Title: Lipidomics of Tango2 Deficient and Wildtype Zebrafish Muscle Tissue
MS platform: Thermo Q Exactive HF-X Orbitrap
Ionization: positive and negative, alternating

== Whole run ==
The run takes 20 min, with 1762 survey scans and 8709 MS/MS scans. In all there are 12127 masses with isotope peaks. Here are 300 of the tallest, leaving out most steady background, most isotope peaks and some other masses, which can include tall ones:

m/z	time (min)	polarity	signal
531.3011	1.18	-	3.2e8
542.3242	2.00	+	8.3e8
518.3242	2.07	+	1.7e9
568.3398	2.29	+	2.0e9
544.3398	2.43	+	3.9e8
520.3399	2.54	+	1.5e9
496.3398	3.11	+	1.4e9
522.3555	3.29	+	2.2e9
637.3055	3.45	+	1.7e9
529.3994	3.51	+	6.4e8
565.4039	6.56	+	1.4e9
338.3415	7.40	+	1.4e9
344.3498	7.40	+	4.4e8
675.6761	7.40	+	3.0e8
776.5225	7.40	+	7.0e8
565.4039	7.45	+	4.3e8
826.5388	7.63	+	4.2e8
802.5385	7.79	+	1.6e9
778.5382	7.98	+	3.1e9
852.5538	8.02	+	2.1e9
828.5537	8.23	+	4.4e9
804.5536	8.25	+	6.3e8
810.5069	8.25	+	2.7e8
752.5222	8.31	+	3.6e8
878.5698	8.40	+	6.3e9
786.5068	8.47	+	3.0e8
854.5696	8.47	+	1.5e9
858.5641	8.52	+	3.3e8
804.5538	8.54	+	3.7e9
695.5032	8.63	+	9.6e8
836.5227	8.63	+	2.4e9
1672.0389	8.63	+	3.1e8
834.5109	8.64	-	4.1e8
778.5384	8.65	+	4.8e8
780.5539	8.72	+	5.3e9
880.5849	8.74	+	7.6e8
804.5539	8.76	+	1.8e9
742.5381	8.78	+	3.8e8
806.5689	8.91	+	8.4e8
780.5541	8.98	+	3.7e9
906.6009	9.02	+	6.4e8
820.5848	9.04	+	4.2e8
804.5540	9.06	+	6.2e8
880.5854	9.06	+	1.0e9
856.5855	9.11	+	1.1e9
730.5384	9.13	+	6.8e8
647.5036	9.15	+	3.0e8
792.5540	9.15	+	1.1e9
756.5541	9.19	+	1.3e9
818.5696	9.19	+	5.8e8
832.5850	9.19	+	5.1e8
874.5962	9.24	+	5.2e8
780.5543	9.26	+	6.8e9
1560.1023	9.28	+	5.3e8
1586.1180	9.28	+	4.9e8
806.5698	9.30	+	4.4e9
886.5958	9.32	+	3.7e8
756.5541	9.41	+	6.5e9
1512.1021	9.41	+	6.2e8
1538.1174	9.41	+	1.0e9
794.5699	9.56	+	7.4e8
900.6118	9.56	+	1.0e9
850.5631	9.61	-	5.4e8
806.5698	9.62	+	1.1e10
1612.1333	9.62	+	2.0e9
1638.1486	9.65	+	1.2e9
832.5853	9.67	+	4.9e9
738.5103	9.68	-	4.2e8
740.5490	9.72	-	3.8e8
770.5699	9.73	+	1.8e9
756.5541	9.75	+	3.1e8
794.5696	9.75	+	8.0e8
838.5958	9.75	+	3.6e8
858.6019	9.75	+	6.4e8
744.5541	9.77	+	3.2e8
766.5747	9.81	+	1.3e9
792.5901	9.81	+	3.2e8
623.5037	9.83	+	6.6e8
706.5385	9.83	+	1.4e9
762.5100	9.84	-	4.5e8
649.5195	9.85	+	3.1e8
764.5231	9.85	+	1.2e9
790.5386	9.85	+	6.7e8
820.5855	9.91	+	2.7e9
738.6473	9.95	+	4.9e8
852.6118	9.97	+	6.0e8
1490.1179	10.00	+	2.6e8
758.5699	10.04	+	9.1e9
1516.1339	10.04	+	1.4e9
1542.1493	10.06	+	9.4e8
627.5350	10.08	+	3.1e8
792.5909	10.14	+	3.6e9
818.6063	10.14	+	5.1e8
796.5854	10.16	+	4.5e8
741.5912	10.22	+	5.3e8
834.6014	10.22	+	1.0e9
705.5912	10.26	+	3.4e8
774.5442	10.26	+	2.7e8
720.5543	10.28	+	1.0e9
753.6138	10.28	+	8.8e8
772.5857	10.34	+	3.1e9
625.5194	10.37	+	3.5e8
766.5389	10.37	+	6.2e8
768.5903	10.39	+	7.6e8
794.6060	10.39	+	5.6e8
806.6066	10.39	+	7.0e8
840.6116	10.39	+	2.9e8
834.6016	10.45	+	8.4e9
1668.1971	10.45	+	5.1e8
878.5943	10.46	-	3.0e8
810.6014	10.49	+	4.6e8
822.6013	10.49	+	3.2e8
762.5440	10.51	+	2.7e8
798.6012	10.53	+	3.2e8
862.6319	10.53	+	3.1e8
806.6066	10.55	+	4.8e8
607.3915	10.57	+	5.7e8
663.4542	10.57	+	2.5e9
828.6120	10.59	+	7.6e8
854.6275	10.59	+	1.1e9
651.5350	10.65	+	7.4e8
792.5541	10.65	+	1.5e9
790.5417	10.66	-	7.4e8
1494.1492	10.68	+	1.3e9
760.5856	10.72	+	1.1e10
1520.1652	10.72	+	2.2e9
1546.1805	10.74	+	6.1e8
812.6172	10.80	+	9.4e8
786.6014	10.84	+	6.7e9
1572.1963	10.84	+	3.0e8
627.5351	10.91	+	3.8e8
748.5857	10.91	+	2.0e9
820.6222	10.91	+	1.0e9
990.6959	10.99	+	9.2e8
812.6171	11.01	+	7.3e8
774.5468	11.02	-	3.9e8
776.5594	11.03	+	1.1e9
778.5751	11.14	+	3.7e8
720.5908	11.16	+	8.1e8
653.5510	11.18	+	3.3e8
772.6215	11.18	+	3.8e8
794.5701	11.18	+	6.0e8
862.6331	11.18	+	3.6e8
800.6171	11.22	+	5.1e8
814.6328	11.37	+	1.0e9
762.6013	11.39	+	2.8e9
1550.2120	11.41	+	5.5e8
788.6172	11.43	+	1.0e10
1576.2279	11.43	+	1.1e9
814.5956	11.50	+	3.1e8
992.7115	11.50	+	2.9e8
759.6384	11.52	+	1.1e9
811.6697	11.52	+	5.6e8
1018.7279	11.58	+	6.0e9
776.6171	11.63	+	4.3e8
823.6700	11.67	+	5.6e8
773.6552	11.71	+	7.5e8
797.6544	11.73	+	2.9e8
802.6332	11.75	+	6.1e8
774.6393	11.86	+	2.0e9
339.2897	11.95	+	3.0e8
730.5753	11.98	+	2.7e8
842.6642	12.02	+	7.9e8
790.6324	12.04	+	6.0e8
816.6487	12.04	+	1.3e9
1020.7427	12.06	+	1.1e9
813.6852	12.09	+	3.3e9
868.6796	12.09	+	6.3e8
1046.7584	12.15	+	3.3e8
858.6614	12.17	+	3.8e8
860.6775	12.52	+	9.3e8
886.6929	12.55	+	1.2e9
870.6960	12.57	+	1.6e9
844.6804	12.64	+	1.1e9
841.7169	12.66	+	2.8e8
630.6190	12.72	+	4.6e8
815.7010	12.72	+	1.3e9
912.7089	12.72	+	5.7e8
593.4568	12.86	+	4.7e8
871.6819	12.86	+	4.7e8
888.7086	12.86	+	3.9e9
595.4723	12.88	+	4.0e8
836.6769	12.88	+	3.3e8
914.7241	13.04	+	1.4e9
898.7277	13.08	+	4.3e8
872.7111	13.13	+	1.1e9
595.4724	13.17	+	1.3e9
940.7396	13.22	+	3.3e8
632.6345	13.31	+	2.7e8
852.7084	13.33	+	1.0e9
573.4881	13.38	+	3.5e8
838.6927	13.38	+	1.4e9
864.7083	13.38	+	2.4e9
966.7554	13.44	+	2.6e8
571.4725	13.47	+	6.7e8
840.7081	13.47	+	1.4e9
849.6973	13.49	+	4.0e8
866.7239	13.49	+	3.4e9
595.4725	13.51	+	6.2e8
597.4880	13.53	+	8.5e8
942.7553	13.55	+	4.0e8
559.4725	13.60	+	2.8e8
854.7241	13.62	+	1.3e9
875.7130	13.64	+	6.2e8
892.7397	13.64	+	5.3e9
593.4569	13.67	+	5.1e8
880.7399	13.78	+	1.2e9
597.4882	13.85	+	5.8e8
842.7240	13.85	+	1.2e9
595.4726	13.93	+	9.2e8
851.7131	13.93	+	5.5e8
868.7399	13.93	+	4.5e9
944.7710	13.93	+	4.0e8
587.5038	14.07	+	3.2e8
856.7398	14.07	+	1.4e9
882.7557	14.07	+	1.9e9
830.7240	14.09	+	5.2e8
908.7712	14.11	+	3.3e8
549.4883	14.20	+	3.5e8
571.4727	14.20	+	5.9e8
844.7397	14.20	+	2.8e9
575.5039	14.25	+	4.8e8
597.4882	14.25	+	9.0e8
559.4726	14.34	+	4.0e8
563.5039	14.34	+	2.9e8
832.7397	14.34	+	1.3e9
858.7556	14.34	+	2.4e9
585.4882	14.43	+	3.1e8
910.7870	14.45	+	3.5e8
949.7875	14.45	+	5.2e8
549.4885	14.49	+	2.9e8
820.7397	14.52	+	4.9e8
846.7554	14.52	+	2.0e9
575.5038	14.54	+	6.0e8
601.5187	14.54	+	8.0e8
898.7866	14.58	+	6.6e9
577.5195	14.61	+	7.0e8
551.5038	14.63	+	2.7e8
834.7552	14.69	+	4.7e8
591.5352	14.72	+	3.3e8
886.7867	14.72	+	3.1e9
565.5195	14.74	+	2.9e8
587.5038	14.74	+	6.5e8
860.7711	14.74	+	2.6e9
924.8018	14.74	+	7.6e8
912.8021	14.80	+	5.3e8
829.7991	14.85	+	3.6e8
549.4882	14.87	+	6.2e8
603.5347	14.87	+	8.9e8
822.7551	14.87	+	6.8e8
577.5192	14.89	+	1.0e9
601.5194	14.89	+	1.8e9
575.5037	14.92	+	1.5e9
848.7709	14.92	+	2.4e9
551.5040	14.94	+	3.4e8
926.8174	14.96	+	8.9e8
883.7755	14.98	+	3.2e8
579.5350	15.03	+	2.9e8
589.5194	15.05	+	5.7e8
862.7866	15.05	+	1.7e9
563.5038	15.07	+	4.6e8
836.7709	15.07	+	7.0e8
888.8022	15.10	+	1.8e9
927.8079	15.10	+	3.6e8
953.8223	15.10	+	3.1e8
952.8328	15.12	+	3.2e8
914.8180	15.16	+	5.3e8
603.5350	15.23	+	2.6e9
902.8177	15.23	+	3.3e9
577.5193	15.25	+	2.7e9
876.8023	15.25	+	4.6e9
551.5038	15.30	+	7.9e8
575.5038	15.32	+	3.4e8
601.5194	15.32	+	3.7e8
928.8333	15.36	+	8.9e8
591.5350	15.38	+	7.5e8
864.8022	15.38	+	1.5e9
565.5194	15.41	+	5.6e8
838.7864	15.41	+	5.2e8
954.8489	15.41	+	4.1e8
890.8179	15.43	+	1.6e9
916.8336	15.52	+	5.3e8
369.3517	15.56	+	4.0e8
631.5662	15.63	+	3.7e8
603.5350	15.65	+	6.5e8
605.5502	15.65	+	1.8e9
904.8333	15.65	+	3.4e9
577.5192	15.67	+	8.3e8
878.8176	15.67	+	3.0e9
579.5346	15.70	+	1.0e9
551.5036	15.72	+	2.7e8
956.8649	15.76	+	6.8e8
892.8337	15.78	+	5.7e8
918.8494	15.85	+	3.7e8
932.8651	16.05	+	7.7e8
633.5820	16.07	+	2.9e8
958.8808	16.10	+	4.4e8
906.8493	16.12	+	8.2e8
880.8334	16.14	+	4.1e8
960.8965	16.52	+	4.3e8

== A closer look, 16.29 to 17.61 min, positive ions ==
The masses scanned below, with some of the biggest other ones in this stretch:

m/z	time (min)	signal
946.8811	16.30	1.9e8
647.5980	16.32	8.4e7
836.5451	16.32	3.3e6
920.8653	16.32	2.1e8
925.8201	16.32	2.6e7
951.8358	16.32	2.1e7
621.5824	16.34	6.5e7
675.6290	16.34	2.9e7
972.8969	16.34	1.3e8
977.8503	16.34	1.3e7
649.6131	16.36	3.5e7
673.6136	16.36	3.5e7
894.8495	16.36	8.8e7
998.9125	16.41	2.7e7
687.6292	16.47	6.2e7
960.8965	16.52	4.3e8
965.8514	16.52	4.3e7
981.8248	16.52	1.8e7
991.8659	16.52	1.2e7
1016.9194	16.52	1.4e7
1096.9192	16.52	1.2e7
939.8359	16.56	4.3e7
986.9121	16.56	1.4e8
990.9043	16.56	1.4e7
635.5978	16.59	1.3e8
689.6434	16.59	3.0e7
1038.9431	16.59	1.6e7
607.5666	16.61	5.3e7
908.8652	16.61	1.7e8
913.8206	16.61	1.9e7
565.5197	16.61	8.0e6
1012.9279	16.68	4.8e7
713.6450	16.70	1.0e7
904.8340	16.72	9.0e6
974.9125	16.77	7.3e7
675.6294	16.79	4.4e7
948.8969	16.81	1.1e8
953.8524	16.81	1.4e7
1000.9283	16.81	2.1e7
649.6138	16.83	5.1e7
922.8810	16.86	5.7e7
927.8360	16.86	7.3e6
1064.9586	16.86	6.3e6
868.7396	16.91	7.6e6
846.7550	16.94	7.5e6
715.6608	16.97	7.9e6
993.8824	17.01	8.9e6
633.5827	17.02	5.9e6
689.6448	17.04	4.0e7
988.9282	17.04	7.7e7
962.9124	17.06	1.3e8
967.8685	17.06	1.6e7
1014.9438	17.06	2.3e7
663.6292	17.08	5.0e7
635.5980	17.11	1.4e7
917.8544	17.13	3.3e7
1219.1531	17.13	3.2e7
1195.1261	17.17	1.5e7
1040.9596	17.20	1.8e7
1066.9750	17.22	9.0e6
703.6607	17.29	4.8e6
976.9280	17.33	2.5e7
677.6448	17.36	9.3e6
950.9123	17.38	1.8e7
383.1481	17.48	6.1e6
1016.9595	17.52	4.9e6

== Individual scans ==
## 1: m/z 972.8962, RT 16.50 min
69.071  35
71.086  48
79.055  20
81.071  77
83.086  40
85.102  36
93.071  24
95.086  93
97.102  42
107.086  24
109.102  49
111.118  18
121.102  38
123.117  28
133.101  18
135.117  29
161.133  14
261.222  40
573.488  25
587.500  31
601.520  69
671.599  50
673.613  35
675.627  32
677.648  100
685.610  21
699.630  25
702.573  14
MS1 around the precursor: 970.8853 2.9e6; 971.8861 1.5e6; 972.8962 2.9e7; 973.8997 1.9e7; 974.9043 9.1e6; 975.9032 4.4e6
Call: [M+NH4]+ of TG 59:3, C62H114O6 (rule-based lipid annotation). Sum composition; the individual chains are not resolved.
Assigned peaks:
- 69.071 C5H9+
- 71.086 C5H11+
- 79.055 C6H7+
- 81.071 C6H9+
- 83.086 C6H11+
- 85.102 C6H13+
- 93.071 C7H9+
- 95.086 C7H11+
- 97.102 C7H13+
- 107.086 C8H11+
- 109.102 C8H13+
- 111.118 C8H15+
- 121.102 C9H13+
- 123.117 C9H15+
- 133.101 C10H13+
- 135.117 C10H15+
- 161.133 C12H17+
- 261.222 C18H29O+
- 573.488 C37H65O4+
- 601.520 C39H69O4+
- 671.599 C44H79O4+
- 673.613 C44H81O4+
- 677.648 C44H85O4+
- 699.630 C46H83O4+

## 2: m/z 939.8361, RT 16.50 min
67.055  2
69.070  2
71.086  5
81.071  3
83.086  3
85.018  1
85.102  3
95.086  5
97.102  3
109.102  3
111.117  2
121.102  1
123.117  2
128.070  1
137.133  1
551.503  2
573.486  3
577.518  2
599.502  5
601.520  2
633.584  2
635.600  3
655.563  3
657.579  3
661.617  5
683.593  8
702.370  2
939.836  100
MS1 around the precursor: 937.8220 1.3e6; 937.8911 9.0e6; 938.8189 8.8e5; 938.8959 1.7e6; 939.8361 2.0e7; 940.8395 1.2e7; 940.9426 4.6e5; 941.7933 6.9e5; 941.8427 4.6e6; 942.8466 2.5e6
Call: Ion formula C59H112NaO6+; adduct and structure open. Estimated probability 0.99. Likely class: Glycerolipids.
Assigned peaks:
- 67.055 C5H7+
- 69.070 C5H9+
- 71.086 C5H11+
- 81.071 C6H9+
- 83.086 C6H11+
- 85.102 C6H13+
- 95.086 C7H11+
- 97.102 C7H13+
- 109.102 C8H13+
- 111.117 C8H15+
- 121.102 C9H13+
- 123.117 C9H15+
- 137.133 C10H17+
- 551.503 C33H68NaO4+
- 573.486 C35H66NaO4+
- 577.518 C35H70NaO4+
- 599.502 C37H68NaO4+
- 655.563 C41H76NaO4+
- 661.617 C43H81O4+
- 939.836 C59H112NaO6+ (precursor)

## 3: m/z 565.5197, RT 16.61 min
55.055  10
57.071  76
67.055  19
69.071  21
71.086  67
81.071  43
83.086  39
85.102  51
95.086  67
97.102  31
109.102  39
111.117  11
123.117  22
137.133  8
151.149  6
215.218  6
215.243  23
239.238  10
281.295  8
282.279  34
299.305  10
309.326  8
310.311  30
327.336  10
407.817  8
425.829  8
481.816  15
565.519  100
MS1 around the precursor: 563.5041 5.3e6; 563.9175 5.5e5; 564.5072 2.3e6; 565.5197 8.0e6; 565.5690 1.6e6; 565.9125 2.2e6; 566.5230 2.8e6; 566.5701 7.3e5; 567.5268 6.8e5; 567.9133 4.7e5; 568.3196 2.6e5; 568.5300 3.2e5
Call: Tentative composition C36H69O4+.
Assigned peaks:
- 55.055 C4H7+
- 57.071 C4H9+
- 67.055 C5H7+
- 69.071 C5H9+
- 71.086 C5H11+
- 81.071 C6H9+
- 83.086 C6H11+
- 85.102 C6H13+
- 95.086 C7H11+
- 97.102 C7H13+
- 109.102 C8H13+
- 111.117 C8H15+
- 123.117 C9H15+
- 137.133 C10H17+
- 151.149 C11H19+
- 239.238 C16H31O+
- 565.519 C36H69O4+ (precursor)

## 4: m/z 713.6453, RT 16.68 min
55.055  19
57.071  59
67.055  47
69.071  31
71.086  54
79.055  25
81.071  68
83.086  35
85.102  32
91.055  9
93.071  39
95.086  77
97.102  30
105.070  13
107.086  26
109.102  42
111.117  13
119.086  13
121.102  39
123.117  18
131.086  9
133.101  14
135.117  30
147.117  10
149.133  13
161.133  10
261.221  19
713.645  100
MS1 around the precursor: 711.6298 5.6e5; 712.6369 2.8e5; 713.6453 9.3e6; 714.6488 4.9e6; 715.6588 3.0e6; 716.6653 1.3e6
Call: Tentative composition C47H85O4+. Estimated probability 0.59.
Assigned peaks:
- 55.055 C4H7+
- 57.071 C4H9+
- 67.055 C5H7+
- 69.071 C5H9+
- 71.086 C5H11+
- 79.055 C6H7+
- 81.071 C6H9+
- 83.086 C6H11+
- 85.102 C6H13+
- 91.055 C7H7+
- 93.071 C7H9+
- 95.086 C7H11+
- 97.102 C7H13+
- 105.070 C8H9+
- 107.086 C8H11+
- 109.102 C8H13+
- 111.117 C8H15+
- 119.086 C9H11+
- 121.102 C9H13+
- 123.117 C9H15+
- 131.086 C10H11+
- 133.101 C10H13+
- 135.117 C10H15+
- 147.117 C11H15+
- 149.133 C11H17+
- 161.133 C12H17+
- 261.221 C18H29O+
- 713.645 C47H85O4+ (precursor)

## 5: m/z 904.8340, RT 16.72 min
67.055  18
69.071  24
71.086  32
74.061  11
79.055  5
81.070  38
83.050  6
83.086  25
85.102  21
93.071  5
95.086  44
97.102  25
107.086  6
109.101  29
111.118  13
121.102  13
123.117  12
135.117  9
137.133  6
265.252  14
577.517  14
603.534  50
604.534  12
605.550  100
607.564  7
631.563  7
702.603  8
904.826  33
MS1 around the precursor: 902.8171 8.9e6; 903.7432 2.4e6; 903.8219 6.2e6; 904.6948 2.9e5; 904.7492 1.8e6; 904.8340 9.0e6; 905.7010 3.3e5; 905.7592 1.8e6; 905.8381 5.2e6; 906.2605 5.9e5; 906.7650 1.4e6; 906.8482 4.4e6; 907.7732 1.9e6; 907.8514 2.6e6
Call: Ion formula C57H110NO6+; adduct and structure open. Estimated probability 1.00. Likely class: Glycerolipids.
Assigned peaks:
- 67.055 C5H7+
- 69.071 C5H9+
- 71.086 C5H11+
- 79.055 C6H7+
- 81.070 C6H9+
- 83.050 C5H7O+
- 83.086 C6H11+
- 85.102 C6H13+
- 93.071 C7H9+
- 95.086 C7H11+
- 97.102 C7H13+
- 107.086 C8H11+
- 109.101 C8H13+
- 111.118 C8H15+
- 121.102 C9H13+
- 123.117 C9H15+
- 135.117 C10H15+
- 137.133 C10H17+
- 604.534 C38H70NO4+

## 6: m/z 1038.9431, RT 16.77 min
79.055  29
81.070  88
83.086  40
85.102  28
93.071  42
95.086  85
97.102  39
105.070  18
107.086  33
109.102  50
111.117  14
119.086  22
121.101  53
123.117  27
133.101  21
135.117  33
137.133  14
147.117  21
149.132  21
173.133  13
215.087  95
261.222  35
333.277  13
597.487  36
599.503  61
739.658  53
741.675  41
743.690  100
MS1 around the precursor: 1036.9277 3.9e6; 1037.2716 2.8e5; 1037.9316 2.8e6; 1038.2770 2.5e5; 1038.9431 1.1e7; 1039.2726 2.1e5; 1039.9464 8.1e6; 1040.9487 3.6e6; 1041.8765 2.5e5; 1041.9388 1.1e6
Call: Ion formula C67H124NO6+; adduct and structure open. Estimated probability 0.99. Likely class: Glycerolipids.
Assigned peaks:
- 79.055 C6H7+
- 81.070 C6H9+
- 83.086 C6H11+
- 85.102 C6H13+
- 93.071 C7H9+
- 95.086 C7H11+
- 97.102 C7H13+
- 105.070 C8H9+
- 107.086 C8H11+
- 109.102 C8H13+
- 111.117 C8H15+
- 119.086 C9H11+
- 121.101 C9H13+
- 123.117 C9H15+
- 133.101 C10H13+
- 135.117 C10H15+
- 137.133 C10H17+
- 147.117 C11H15+
- 149.132 C11H17+
- 173.133 C13H17+
- 215.087 C17H11+
- 261.222 C18H29O+

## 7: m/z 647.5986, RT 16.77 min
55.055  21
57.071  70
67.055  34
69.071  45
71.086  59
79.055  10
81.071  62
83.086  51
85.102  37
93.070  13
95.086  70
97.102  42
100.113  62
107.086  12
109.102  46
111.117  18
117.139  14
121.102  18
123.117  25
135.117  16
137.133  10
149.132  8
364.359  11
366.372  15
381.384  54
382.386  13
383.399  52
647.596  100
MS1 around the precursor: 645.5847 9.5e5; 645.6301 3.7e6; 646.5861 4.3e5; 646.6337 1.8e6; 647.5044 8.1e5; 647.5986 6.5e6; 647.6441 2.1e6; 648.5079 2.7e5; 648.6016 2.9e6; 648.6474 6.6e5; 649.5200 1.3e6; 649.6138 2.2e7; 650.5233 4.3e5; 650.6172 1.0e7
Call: Tentative composition C42H79O4+. Estimated probability 0.72.
Assigned peaks:
- 55.055 C4H7+
- 57.071 C4H9+
- 67.055 C5H7+
- 69.071 C5H9+
- 71.086 C5H11+
- 79.055 C6H7+
- 81.071 C6H9+
- 83.086 C6H11+
- 85.102 C6H13+
- 93.070 C7H9+
- 95.086 C7H11+
- 97.102 C7H13+
- 107.086 C8H11+
- 109.102 C8H13+
- 111.117 C8H15+
- 121.102 C9H13+
- 123.117 C9H15+
- 135.117 C10H15+
- 137.133 C10H17+
- 149.132 C11H17+
- 647.596 C42H79O4+ (precursor)

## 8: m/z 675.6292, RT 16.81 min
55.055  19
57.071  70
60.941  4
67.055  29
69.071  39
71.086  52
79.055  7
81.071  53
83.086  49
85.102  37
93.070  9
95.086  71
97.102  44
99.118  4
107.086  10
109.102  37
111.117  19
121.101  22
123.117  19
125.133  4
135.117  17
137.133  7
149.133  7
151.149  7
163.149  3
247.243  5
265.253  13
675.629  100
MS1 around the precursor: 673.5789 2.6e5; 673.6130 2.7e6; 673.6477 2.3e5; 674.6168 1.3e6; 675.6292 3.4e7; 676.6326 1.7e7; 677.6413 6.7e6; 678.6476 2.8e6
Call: Ion formula C44H83O4+; adduct and structure open. Estimated probability 0.92. Likely class: Glycerolipids.
Assigned peaks:
- 55.055 C4H7+
- 57.071 C4H9+
- 67.055 C5H7+
- 69.071 C5H9+
- 71.086 C5H11+
- 79.055 C6H7+
- 81.071 C6H9+
- 83.086 C6H11+
- 85.102 C6H13+
- 93.070 C7H9+
- 95.086 C7H11+
- 97.102 C7H13+
- 99.118 C7H15+
- 107.086 C8H11+
- 109.102 C8H13+
- 111.117 C8H15+
- 121.101 C9H13+
- 123.117 C9H15+
- 125.133 C9H17+
- 135.117 C10H15+
- 137.133 C10H17+
- 149.133 C11H17+
- 151.149 C11H19+
- 163.149 C12H19+
- 247.243 C18H31+
- 265.253 C18H33O+
- 675.629 C44H83O4+ (precursor)

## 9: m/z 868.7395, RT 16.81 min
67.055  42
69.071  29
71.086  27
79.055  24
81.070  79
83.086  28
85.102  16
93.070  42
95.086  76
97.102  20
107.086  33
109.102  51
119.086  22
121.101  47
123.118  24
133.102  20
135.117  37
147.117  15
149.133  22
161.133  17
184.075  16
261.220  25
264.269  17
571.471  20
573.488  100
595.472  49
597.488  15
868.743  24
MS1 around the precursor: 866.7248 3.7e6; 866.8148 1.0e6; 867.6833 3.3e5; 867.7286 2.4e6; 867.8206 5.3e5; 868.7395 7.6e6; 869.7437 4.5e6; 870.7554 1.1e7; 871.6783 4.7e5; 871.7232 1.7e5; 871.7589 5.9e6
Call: Ion formula C53H99NNaO6+; adduct and structure open. Another ion of the same compound would help confirm this. Estimated probability 0.98.
Assigned peaks:
- 67.055 C5H7+
- 69.071 C5H9+
- 71.086 C5H11+
- 79.055 C6H7+
- 81.070 C6H9+
- 83.086 C6H11+
- 85.102 C6H13+
- 93.070 C7H9+
- 95.086 C7H11+
- 97.102 C7H13+
- 107.086 C8H11+
- 109.102 C8H13+
- 119.086 C9H11+
- 121.101 C9H13+
- 123.118 C9H15+
- 133.102 C10H13+
- 135.117 C10H15+
- 147.117 C11H15+
- 149.133 C11H17+
- 161.133 C12H17+
- 184.075 C10H11NNaO+
- 261.220 C16H30NaO+
- 264.269 C18H34N+
- 571.471 C35H64NaO4+
- 595.472 C37H64NaO4+
- 597.488 C37H66NaO4+
- 868.743 C53H99NNaO6+ (precursor)

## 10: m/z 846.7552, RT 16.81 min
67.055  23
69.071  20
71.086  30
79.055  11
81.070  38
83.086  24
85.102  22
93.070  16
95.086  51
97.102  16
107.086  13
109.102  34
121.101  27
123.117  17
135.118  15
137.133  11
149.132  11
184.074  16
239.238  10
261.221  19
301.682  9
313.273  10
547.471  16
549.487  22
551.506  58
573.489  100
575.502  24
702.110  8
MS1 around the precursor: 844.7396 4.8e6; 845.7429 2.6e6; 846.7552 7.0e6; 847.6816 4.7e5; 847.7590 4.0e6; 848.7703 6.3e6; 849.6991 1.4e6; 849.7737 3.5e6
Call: Level 3: TG 50:3 | C53H96O6 | [M+NH4]+. Sum composition; the individual chains are not resolved.
Assigned peaks:
- 67.055 C5H7+
- 69.071 C5H9+
- 71.086 C5H11+
- 79.055 C6H7+
- 81.070 C6H9+
- 83.086 C6H11+
- 85.102 C6H13+
- 93.070 C7H9+
- 95.086 C7H11+
- 97.102 C7H13+
- 107.086 C8H11+
- 109.102 C8H13+
- 121.101 C9H13+
- 123.117 C9H15+
- 135.118 C10H15+
- 137.133 C10H17+
- 149.132 C11H17+
- 239.238 C16H31O+
- 261.221 C18H29O+
- 551.506 C35H67O4+
- 573.489 C37H65O4+

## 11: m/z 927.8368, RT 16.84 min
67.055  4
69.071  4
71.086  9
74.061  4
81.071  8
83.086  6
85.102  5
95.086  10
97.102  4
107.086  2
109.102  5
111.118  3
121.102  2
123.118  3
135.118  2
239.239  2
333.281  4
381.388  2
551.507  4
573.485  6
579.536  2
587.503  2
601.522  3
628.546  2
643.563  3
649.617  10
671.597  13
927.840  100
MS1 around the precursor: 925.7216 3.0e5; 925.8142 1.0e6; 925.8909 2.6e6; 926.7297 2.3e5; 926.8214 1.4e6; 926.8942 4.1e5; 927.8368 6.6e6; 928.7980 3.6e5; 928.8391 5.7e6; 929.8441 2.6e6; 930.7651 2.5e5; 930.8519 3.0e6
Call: Tentative composition C58H112NaO6+.
Assigned peaks:
- 67.055 C5H7+
- 69.071 C5H9+
- 71.086 C5H11+
- 81.071 C6H9+
- 83.086 C6H11+
- 85.102 C6H13+
- 95.086 C7H11+
- 97.102 C7H13+
- 107.086 C8H11+
- 109.102 C8H13+
- 111.118 C8H15+
- 121.102 C9H13+
- 123.118 C9H15+
- 135.118 C10H15+
- 239.239 C16H31O+
- 333.281 C22H37O2+
- 551.507 C35H67O4+
- 573.485 C35H66NaO4+
- 587.503 C36H68NaO4+
- 649.617 C42H81O4+
- 671.597 C42H80NaO4+
- 927.840 C58H112NaO6+ (precursor)

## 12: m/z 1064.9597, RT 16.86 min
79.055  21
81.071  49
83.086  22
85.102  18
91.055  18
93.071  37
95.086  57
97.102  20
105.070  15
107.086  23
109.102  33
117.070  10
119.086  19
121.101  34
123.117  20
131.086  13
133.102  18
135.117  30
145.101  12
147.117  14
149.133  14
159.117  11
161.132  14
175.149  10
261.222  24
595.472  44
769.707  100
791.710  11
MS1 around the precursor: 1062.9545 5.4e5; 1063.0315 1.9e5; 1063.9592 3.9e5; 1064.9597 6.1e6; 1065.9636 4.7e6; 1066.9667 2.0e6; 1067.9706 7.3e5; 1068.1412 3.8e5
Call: Likely formula C69H122O6 ([M+NH4]+, ion C69H126NO6+). Estimated probability 0.99. Likely class: Glycerolipids.
Assigned peaks:
- 79.055 C6H7+
- 81.071 C6H9+
- 83.086 C6H11+
- 85.102 C6H13+
- 91.055 C7H7+
- 93.071 C7H9+
- 95.086 C7H11+
- 97.102 C7H13+
- 105.070 C8H9+
- 107.086 C8H11+
- 109.102 C8H13+
- 117.070 C9H9+
- 119.086 C9H11+
- 121.101 C9H13+
- 123.117 C9H15+
- 131.086 C10H11+
- 133.102 C10H13+
- 135.117 C10H15+
- 145.101 C11H13+
- 147.117 C11H15+
- 149.133 C11H17+
- 159.117 C12H15+
- 161.132 C12H17+
- 175.149 C13H19+
- 261.222 C18H29O+
- 595.472 C39H63O4+
- 769.707 C51H93O4+

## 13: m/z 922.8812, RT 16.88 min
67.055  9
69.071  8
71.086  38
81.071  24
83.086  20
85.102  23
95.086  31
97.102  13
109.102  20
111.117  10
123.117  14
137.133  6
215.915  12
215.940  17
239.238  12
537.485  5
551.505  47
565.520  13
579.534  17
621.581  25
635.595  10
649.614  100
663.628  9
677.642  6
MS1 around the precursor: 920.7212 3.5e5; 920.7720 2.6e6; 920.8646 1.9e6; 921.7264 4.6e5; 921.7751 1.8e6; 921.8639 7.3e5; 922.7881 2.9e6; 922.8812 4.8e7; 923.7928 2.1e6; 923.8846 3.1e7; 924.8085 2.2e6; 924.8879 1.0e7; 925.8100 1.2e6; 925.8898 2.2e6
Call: Lipid: TG 55:0 (C58H112O6, [M+NH4]+).
Assigned peaks:
- 67.055 C5H7+
- 69.071 C5H9+
- 71.086 C5H11+
- 81.071 C6H9+
- 83.086 C6H11+
- 85.102 C6H13+
- 95.086 C7H11+
- 97.102 C7H13+
- 109.102 C8H13+
- 111.117 C8H15+
- 123.117 C9H15+
- 137.133 C10H17+
- 239.238 C16H31O+
- 551.505 C35H67O4+
- 565.520 C36H69O4+
- 649.614 C42H81O4+
- 663.628 C43H83O4+

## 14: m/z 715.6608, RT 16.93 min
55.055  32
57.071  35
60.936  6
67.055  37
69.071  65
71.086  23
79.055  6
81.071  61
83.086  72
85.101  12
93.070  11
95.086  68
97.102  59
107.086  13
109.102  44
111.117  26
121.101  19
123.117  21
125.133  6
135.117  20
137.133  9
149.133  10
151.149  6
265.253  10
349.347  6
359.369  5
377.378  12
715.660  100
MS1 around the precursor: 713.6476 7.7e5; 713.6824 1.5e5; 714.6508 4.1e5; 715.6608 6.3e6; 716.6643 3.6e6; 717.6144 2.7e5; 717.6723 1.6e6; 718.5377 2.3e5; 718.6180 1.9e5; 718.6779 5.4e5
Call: Likely formula C47H88O5 ([M+H-H2O]+, ion C47H87O4+). Estimated probability 0.92. Likely class: Glycerolipids.
Assigned peaks:
- 55.055 C4H7+
- 57.071 C4H9+
- 67.055 C5H7+
- 69.071 C5H9+
- 71.086 C5H11+
- 79.055 C6H7+
- 81.071 C6H9+
- 83.086 C6H11+
- 85.101 C6H13+
- 93.070 C7H9+
- 95.086 C7H11+
- 97.102 C7H13+
- 107.086 C8H11+
- 109.102 C8H13+
- 111.117 C8H15+
- 121.101 C9H13+
- 123.117 C9H15+
- 125.133 C9H17+
- 135.117 C10H15+
- 137.133 C10H17+
- 149.133 C11H17+
- 151.149 C11H19+
- 265.253 C18H33O+
- 349.347 C24H45O+
- 359.369 C26H47+
- 377.378 C26H49O+
- 715.660 C47H87O4+ (precursor)

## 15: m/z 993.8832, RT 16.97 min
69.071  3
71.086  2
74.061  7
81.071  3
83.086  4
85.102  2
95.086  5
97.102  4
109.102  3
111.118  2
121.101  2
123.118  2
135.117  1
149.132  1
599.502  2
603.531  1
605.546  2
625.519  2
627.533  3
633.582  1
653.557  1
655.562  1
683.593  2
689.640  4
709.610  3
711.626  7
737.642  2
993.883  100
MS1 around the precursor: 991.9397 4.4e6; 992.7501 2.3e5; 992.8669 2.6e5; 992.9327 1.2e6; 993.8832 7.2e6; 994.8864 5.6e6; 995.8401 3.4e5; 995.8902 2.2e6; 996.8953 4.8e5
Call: Tentative composition C63H118NaO6+.
Assigned peaks:
- 69.071 C5H9+
- 71.086 C5H11+
- 81.071 C6H9+
- 83.086 C6H11+
- 85.102 C6H13+
- 95.086 C7H11+
- 97.102 C7H13+
- 109.102 C8H13+
- 111.118 C8H15+
- 121.101 C9H13+
- 123.118 C9H15+
- 135.117 C10H15+
- 149.132 C11H17+
- 599.502 C37H68NaO4+
- 625.519 C39H70NaO4+
- 627.533 C39H72NaO4+
- 711.626 C45H84NaO4+
- 737.642 C47H86NaO4+
- 993.883 C63H118NaO6+ (precursor)

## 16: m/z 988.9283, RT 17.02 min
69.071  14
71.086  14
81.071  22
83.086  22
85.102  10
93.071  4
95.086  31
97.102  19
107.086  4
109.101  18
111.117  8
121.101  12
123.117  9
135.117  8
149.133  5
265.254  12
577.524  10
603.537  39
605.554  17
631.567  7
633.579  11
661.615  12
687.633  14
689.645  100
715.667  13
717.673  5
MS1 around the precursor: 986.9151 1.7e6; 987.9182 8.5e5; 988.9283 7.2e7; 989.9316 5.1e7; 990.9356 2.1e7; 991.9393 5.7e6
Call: Level 3: TG 60:2 | C63H118O6 | [M+NH4]+.
Assigned peaks:
- 69.071 C5H9+
- 71.086 C5H11+
- 81.071 C6H9+
- 83.086 C6H11+
- 85.102 C6H13+
- 93.071 C7H9+
- 95.086 C7H11+
- 97.102 C7H13+
- 107.086 C8H11+
- 109.101 C8H13+
- 111.117 C8H15+
- 121.101 C9H13+
- 123.117 C9H15+
- 135.117 C10H15+
- 149.133 C11H17+
- 265.254 C18H33O+
- 603.537 C39H71O4+
- 605.554 C39H73O4+
- 631.567 C41H75O4+
- 661.615 C43H81O4+
- 687.633 C45H83O4+
- 689.645 C45H85O4+

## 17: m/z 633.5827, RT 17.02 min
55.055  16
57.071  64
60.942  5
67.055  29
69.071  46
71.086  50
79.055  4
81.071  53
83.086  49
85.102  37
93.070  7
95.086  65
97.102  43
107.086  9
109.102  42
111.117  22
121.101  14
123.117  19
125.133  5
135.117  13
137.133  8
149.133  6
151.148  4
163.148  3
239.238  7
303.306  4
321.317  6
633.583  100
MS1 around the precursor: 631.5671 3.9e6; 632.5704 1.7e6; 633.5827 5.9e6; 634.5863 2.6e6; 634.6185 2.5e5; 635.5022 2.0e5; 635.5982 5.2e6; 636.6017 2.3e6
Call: Tentative composition C41H77O4+.
Assigned peaks:
- 55.055 C4H7+
- 57.071 C4H9+
- 67.055 C5H7+
- 69.071 C5H9+
- 71.086 C5H11+
- 79.055 C6H7+
- 81.071 C6H9+
- 83.086 C6H11+
- 85.102 C6H13+
- 93.070 C7H9+
- 95.086 C7H11+
- 97.102 C7H13+
- 107.086 C8H11+
- 109.102 C8H13+
- 111.117 C8H15+
- 121.101 C9H13+
- 123.117 C9H15+
- 125.133 C9H17+
- 135.117 C10H15+
- 137.133 C10H17+
- 149.133 C11H17+
- 151.148 C11H19+
- 163.148 C12H19+
- 239.238 C16H31O+
- 303.306 C22H39+
- 321.317 C22H41O+
- 633.583 C41H77O4+ (precursor)

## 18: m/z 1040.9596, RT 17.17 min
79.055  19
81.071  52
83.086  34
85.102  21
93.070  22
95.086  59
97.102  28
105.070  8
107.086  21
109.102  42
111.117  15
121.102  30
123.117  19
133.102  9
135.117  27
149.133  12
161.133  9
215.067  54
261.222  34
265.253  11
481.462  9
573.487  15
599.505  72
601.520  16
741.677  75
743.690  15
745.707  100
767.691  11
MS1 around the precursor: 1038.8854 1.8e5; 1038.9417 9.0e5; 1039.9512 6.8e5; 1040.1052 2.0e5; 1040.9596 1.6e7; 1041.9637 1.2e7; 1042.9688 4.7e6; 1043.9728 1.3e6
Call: Likely formula C67H122O6 ([M+NH4]+, ion C67H126NO6+). Estimated probability 0.98. Likely class: Glycerolipids.
Assigned peaks:
- 79.055 C6H7+
- 81.071 C6H9+
- 83.086 C6H11+
- 85.102 C6H13+
- 93.070 C7H9+
- 95.086 C7H11+
- 97.102 C7H13+
- 105.070 C8H9+
- 107.086 C8H11+
- 109.102 C8H13+
- 111.117 C8H15+
- 121.102 C9H13+
- 123.117 C9H15+
- 133.102 C10H13+
- 135.117 C10H15+
- 149.133 C11H17+
- 161.133 C12H17+
- 261.222 C18H29O+
- 265.253 C18H33O+
- 481.462 C31H61O3+
- 599.505 C39H67O4+
- 601.520 C39H69O4+
- 741.677 C49H89O4+
- 745.707 C49H93O4+

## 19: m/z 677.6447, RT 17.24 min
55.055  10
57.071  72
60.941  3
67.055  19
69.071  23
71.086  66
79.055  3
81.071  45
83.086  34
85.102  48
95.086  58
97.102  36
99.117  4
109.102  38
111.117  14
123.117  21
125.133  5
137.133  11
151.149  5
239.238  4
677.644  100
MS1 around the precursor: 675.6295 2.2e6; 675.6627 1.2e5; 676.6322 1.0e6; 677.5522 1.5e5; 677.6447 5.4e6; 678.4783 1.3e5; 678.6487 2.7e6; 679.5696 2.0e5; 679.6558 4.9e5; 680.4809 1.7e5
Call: Ion formula C44H85O4+; adduct and structure open. Estimated probability 0.96. Likely class: Glycerolipids.
Assigned peaks:
- 55.055 C4H7+
- 57.071 C4H9+
- 67.055 C5H7+
- 69.071 C5H9+
- 71.086 C5H11+
- 79.055 C6H7+
- 81.071 C6H9+
- 83.086 C6H11+
- 85.102 C6H13+
- 95.086 C7H11+
- 97.102 C7H13+
- 99.117 C7H15+
- 109.102 C8H13+
- 111.117 C8H15+
- 123.117 C9H15+
- 125.133 C9H17+
- 137.133 C10H17+
- 151.149 C11H19+
- 239.238 C16H31O+
- 677.644 C44H85O4+ (precursor)

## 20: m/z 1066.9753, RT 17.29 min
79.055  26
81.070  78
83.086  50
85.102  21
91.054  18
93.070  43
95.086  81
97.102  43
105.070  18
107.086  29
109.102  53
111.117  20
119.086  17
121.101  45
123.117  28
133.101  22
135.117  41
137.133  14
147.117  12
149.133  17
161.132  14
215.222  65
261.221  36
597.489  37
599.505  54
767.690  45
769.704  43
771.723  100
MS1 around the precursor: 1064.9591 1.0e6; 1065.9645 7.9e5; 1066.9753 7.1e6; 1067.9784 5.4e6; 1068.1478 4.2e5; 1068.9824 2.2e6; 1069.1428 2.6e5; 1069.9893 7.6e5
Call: Likely formula C69H124O6 ([M+NH4]+, ion C69H128NO6+). Estimated probability 0.98. Likely class: Glycerolipids.
Assigned peaks:
- 79.055 C6H7+
- 81.070 C6H9+
- 83.086 C6H11+
- 85.102 C6H13+
- 91.054 C7H7+
- 93.070 C7H9+
- 95.086 C7H11+
- 97.102 C7H13+
- 105.070 C8H9+
- 107.086 C8H11+
- 109.102 C8H13+
- 111.117 C8H15+
- 119.086 C9H11+
- 121.101 C9H13+
- 123.117 C9H15+
- 133.101 C10H13+
- 135.117 C10H15+
- 137.133 C10H17+
- 147.117 C11H15+
- 149.133 C11H17+
- 161.132 C12H17+
- 597.489 C39H65O4+
- 599.505 C39H67O4+
- 771.723 C51H95O4+

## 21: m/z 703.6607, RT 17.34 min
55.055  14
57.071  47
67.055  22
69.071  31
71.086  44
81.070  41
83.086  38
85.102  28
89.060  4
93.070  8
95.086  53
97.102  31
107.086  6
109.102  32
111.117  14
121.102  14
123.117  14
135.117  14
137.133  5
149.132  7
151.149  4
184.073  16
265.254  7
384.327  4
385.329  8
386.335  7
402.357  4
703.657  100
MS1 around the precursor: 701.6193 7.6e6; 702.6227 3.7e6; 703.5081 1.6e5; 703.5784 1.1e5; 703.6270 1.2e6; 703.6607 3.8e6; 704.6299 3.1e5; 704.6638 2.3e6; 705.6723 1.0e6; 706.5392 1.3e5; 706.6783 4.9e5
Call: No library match. Candidate ion formulas, none certain: C46H87O4+, score 0.89. The first would be C46H86O4 as [M+H]+. If C46H87O4+: fragments: 265.254 C18H33O+, 151.149 C11H19+, 149.132 C11H17+, 137.133 C10H17+, 135.117 C10H15+, 123.117 C9H15+, 121.102 C9H13+, 111.117 C8H15+, 109.102 C8H13+, 107.086 C8H11+, 97.102 C7H13+, 95.086 C7H11+, 93.070 C7H9+, 85.102 C6H13+, 83.086 C6H11+, 81.070 C6H9+, 71.086 C5H11+, 69.071 C5H9+, 67.055 C5H7+, 57.071 C4H9+, 55.055 C4H7+.

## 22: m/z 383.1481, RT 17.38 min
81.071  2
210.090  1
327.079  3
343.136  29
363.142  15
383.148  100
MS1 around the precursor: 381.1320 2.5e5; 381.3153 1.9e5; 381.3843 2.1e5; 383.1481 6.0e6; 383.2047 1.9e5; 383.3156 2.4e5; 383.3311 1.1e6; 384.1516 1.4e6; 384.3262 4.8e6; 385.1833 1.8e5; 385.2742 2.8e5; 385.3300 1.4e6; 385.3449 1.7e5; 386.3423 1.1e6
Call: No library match. Formula: undetermined. Losses from the precursor: HF to 363.142. Fragments with one fitting formula: 81.071 C6H9+.

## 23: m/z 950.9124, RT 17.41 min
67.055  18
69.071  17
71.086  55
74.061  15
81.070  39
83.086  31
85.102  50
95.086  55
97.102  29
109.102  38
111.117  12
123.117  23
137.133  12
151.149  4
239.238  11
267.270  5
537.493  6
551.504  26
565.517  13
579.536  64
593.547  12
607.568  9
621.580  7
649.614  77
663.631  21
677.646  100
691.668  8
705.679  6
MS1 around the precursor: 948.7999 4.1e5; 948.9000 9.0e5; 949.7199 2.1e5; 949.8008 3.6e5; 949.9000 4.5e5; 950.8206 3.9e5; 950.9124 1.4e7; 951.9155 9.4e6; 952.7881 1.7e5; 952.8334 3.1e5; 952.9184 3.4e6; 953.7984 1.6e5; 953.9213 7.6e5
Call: Ion formula C60H120NO6+; adduct and structure open. Estimated probability 0.98. Likely class: Glycerolipids.
Assigned peaks:
- 67.055 C5H7+
- 69.071 C5H9+
- 71.086 C5H11+
- 81.070 C6H9+
- 83.086 C6H11+
- 85.102 C6H13+
- 95.086 C7H11+
- 97.102 C7H13+
- 109.102 C8H13+
- 111.117 C8H15+
- 123.117 C9H15+
- 137.133 C10H17+
- 151.149 C11H19+
- 239.238 C16H31O+
- 267.270 C18H35O+
- 551.504 C35H67O4+
- 579.536 C37H71O4+
- 607.568 C39H75O4+
- 649.614 C42H81O4+
- 663.631 C43H83O4+
- 677.646 C44H85O4+
- 705.679 C46H89O4+

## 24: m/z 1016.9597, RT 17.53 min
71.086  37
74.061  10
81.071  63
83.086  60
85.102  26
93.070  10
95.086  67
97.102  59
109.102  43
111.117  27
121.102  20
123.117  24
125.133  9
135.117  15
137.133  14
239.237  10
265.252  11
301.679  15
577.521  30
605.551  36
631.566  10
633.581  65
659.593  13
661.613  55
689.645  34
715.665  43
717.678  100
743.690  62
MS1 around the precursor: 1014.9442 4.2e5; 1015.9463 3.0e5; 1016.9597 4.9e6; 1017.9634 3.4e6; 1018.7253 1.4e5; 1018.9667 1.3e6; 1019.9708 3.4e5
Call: Level 3: TG 62:2 | C65H122O6 | [M+NH4]+.
Assigned peaks:
- 71.086 C5H11+
- 74.061 C3H8NO+
- 81.071 C6H9+
- 83.086 C6H11+
- 85.102 C6H13+
- 93.070 C7H9+
- 95.086 C7H11+
- 97.102 C7H13+
- 109.102 C8H13+
- 111.117 C8H15+
- 121.102 C9H13+
- 123.117 C9H15+
- 125.133 C9H17+
- 135.117 C10H15+
- 137.133 C10H17+
- 577.521 C37H69O4+
- 605.551 C39H73O4+
- 631.566 C41H75O4+
- 661.613 C43H81O4+
- 689.645 C45H85O4+
- 715.665 C47H87O4+
- 717.678 C47H89O4+

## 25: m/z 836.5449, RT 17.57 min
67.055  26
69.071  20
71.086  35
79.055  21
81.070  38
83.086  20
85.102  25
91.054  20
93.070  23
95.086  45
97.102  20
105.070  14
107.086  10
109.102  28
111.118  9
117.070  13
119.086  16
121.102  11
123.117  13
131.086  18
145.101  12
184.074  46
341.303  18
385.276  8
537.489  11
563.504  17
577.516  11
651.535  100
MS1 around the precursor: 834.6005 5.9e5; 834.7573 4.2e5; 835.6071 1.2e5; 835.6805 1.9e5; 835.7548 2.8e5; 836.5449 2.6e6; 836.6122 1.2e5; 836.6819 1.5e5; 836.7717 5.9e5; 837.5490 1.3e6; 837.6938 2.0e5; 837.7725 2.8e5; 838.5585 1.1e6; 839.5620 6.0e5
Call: phosphatidylserine; PS 40:6; C46H78NO10P; [M+H]+. Sum composition; the individual chains are not resolved.
Assigned peaks:
- 67.055 C5H7+
- 69.071 C5H9+
- 71.086 C5H11+
- 79.055 C6H7+
- 81.070 C6H9+
- 83.086 C6H11+
- 85.102 C6H13+
- 91.054 C7H7+
- 93.070 C7H9+
- 95.086 C7H11+
- 97.102 C7H13+
- 105.070 C8H9+
- 107.086 C8H11+
- 109.102 C8H13+
- 111.118 C8H15+
- 117.070 C9H9+
- 119.086 C9H11+
- 121.102 C9H13+
- 123.117 C9H15+
- 131.086 C10H11+
- 145.101 C11H13+
- 385.276 C25H37O3+
- 537.489 C34H65O4+
- 563.504 C36H67O4+

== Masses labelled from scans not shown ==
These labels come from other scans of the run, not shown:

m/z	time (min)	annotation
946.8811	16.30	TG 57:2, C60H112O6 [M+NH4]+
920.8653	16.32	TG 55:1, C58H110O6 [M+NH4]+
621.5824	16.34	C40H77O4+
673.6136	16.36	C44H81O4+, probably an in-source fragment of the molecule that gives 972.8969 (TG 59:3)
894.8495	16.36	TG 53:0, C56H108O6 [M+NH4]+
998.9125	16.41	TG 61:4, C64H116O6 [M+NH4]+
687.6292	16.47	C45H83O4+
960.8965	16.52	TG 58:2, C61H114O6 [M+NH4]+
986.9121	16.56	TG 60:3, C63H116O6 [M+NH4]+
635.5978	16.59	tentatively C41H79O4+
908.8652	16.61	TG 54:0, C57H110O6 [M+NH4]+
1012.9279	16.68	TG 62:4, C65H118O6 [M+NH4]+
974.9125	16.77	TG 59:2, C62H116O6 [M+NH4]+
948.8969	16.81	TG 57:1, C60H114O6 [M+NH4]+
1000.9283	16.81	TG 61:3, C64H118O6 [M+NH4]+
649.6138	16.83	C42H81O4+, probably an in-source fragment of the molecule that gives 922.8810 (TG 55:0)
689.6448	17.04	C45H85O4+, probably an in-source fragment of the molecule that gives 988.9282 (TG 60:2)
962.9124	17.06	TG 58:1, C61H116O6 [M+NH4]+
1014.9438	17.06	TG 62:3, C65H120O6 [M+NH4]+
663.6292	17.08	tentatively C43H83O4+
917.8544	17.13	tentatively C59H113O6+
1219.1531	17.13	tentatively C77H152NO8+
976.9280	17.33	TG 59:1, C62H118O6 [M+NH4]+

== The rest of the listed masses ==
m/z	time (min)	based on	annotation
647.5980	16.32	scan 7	tentatively C42H79O4+
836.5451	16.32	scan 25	PS 40:6, C46H78NO10P [M+H]+
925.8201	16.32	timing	probably [M+Na]+ of the molecule that gives 920.8653 (TG 55:1)
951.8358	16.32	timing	probably [M+Na]+ of the molecule that gives 946.8811 (TG 57:2)
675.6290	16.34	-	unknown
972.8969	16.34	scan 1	TG 59:3, C62H114O6 [M+NH4]+
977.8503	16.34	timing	probably [M+Na]+ of the molecule that gives 972.8969 (TG 59:3)
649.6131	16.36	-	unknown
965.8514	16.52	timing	probably [M+Na]+ of the molecule that gives 960.8965 (TG 58:2)
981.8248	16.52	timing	probably [M+K]+ of the molecule that gives 960.8965 (TG 58:2)
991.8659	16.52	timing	probably [M+Na]+ of the molecule that gives 986.9121 (TG 60:3)
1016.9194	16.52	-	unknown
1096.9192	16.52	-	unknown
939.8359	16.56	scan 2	C59H112NaO6+
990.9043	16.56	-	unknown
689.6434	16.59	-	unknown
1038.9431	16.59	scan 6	C67H124NO6+
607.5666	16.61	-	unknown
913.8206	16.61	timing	probably [M+Na]+ of the molecule that gives 908.8652 (TG 54:0)
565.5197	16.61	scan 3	tentatively C36H69O4+
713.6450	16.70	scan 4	tentatively C47H85O4+
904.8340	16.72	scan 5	C57H110NO6+
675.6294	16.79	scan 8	C44H83O4+
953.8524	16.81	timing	probably [M+Na]+ of the molecule that gives 948.8969 (TG 57:1)
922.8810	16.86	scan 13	TG 55:0, C58H112O6 [M+NH4]+
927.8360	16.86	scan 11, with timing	probably [M+Na]+ of the molecule that gives 922.8810 (TG 55:0)
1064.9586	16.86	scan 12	probably C69H122O6 [M+NH4]+
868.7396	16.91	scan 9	probably C53H99NNaO6+
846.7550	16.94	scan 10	TG 50:3, C53H96O6 [M+NH4]+
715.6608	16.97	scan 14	probably C47H88O5 [M+H-H2O]+
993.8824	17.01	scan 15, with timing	probably [M+Na]+ of the molecule that gives 988.9282 (TG 60:2)
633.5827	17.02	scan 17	tentatively C41H77O4+
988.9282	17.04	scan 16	TG 60:2, C63H118O6 [M+NH4]+
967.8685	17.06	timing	probably [M+Na]+ of the molecule that gives 962.9124 (TG 58:1)
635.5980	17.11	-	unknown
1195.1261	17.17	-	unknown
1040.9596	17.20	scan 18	probably C67H122O6 [M+NH4]+
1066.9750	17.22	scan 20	probably C69H124O6 [M+NH4]+
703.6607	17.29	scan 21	unknown
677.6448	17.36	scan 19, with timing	C44H85O4+, probably an in-source fragment of the molecule that gives 950.9123 (C60H120NO6+)
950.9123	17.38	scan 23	C60H120NO6+
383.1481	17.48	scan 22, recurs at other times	unknown (perhaps background, or a peak's tail)
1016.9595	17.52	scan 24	TG 62:2, C65H122O6 [M+NH4]+

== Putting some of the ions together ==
- At 16.30 min, 2 masses probably come from one molecule, TG 57:2 (C60H112O6): 946.8811 [M+NH4]+ and 951.8358 [M+Na]+.
- At 16.32 min, 2 masses probably come from one molecule, TG 55:1 (C58H110O6): 920.8653 [M+NH4]+ and 925.8201 [M+Na]+.
- At 16.34 min, 3 masses probably come from one molecule, TG 59:3 (C62H114O6): 972.8969 [M+NH4]+, 977.8503 [M+Na]+ and 673.6136 fragment.
- At 16.52 min, 3 masses probably come from one molecule, TG 58:2 (C61H114O6): 960.8965 [M+NH4]+, 965.8514 [M+Na]+ and 981.8248 [M+K]+.
- At 16.56 min, 2 masses probably come from one molecule, TG 60:3 (C63H116O6): 986.9121 [M+NH4]+ and 991.8659 [M+Na]+.
- At 16.61 min, 2 masses probably come from one molecule, TG 54:0 (C57H110O6): 908.8652 [M+NH4]+ and 913.8206 [M+Na]+.
- At 16.81 min, 2 masses probably come from one molecule, TG 57:1 (C60H114O6): 948.8969 [M+NH4]+ and 953.8524 [M+Na]+.
- At 16.86 min, 3 masses probably come from one molecule, TG 55:0 (C58H112O6): 922.8810 [M+NH4]+, 927.8360 [M+Na]+ and 649.6138 fragment.
- At 17.04 min, 3 masses probably come from one molecule, TG 60:2 (C63H118O6): 988.9282 [M+NH4]+, 993.8824 [M+Na]+ and 689.6448 fragment.
- At 17.06 min, 2 masses probably come from one molecule, TG 58:1 (C61H116O6): 962.9124 [M+NH4]+ and 967.8685 [M+Na]+.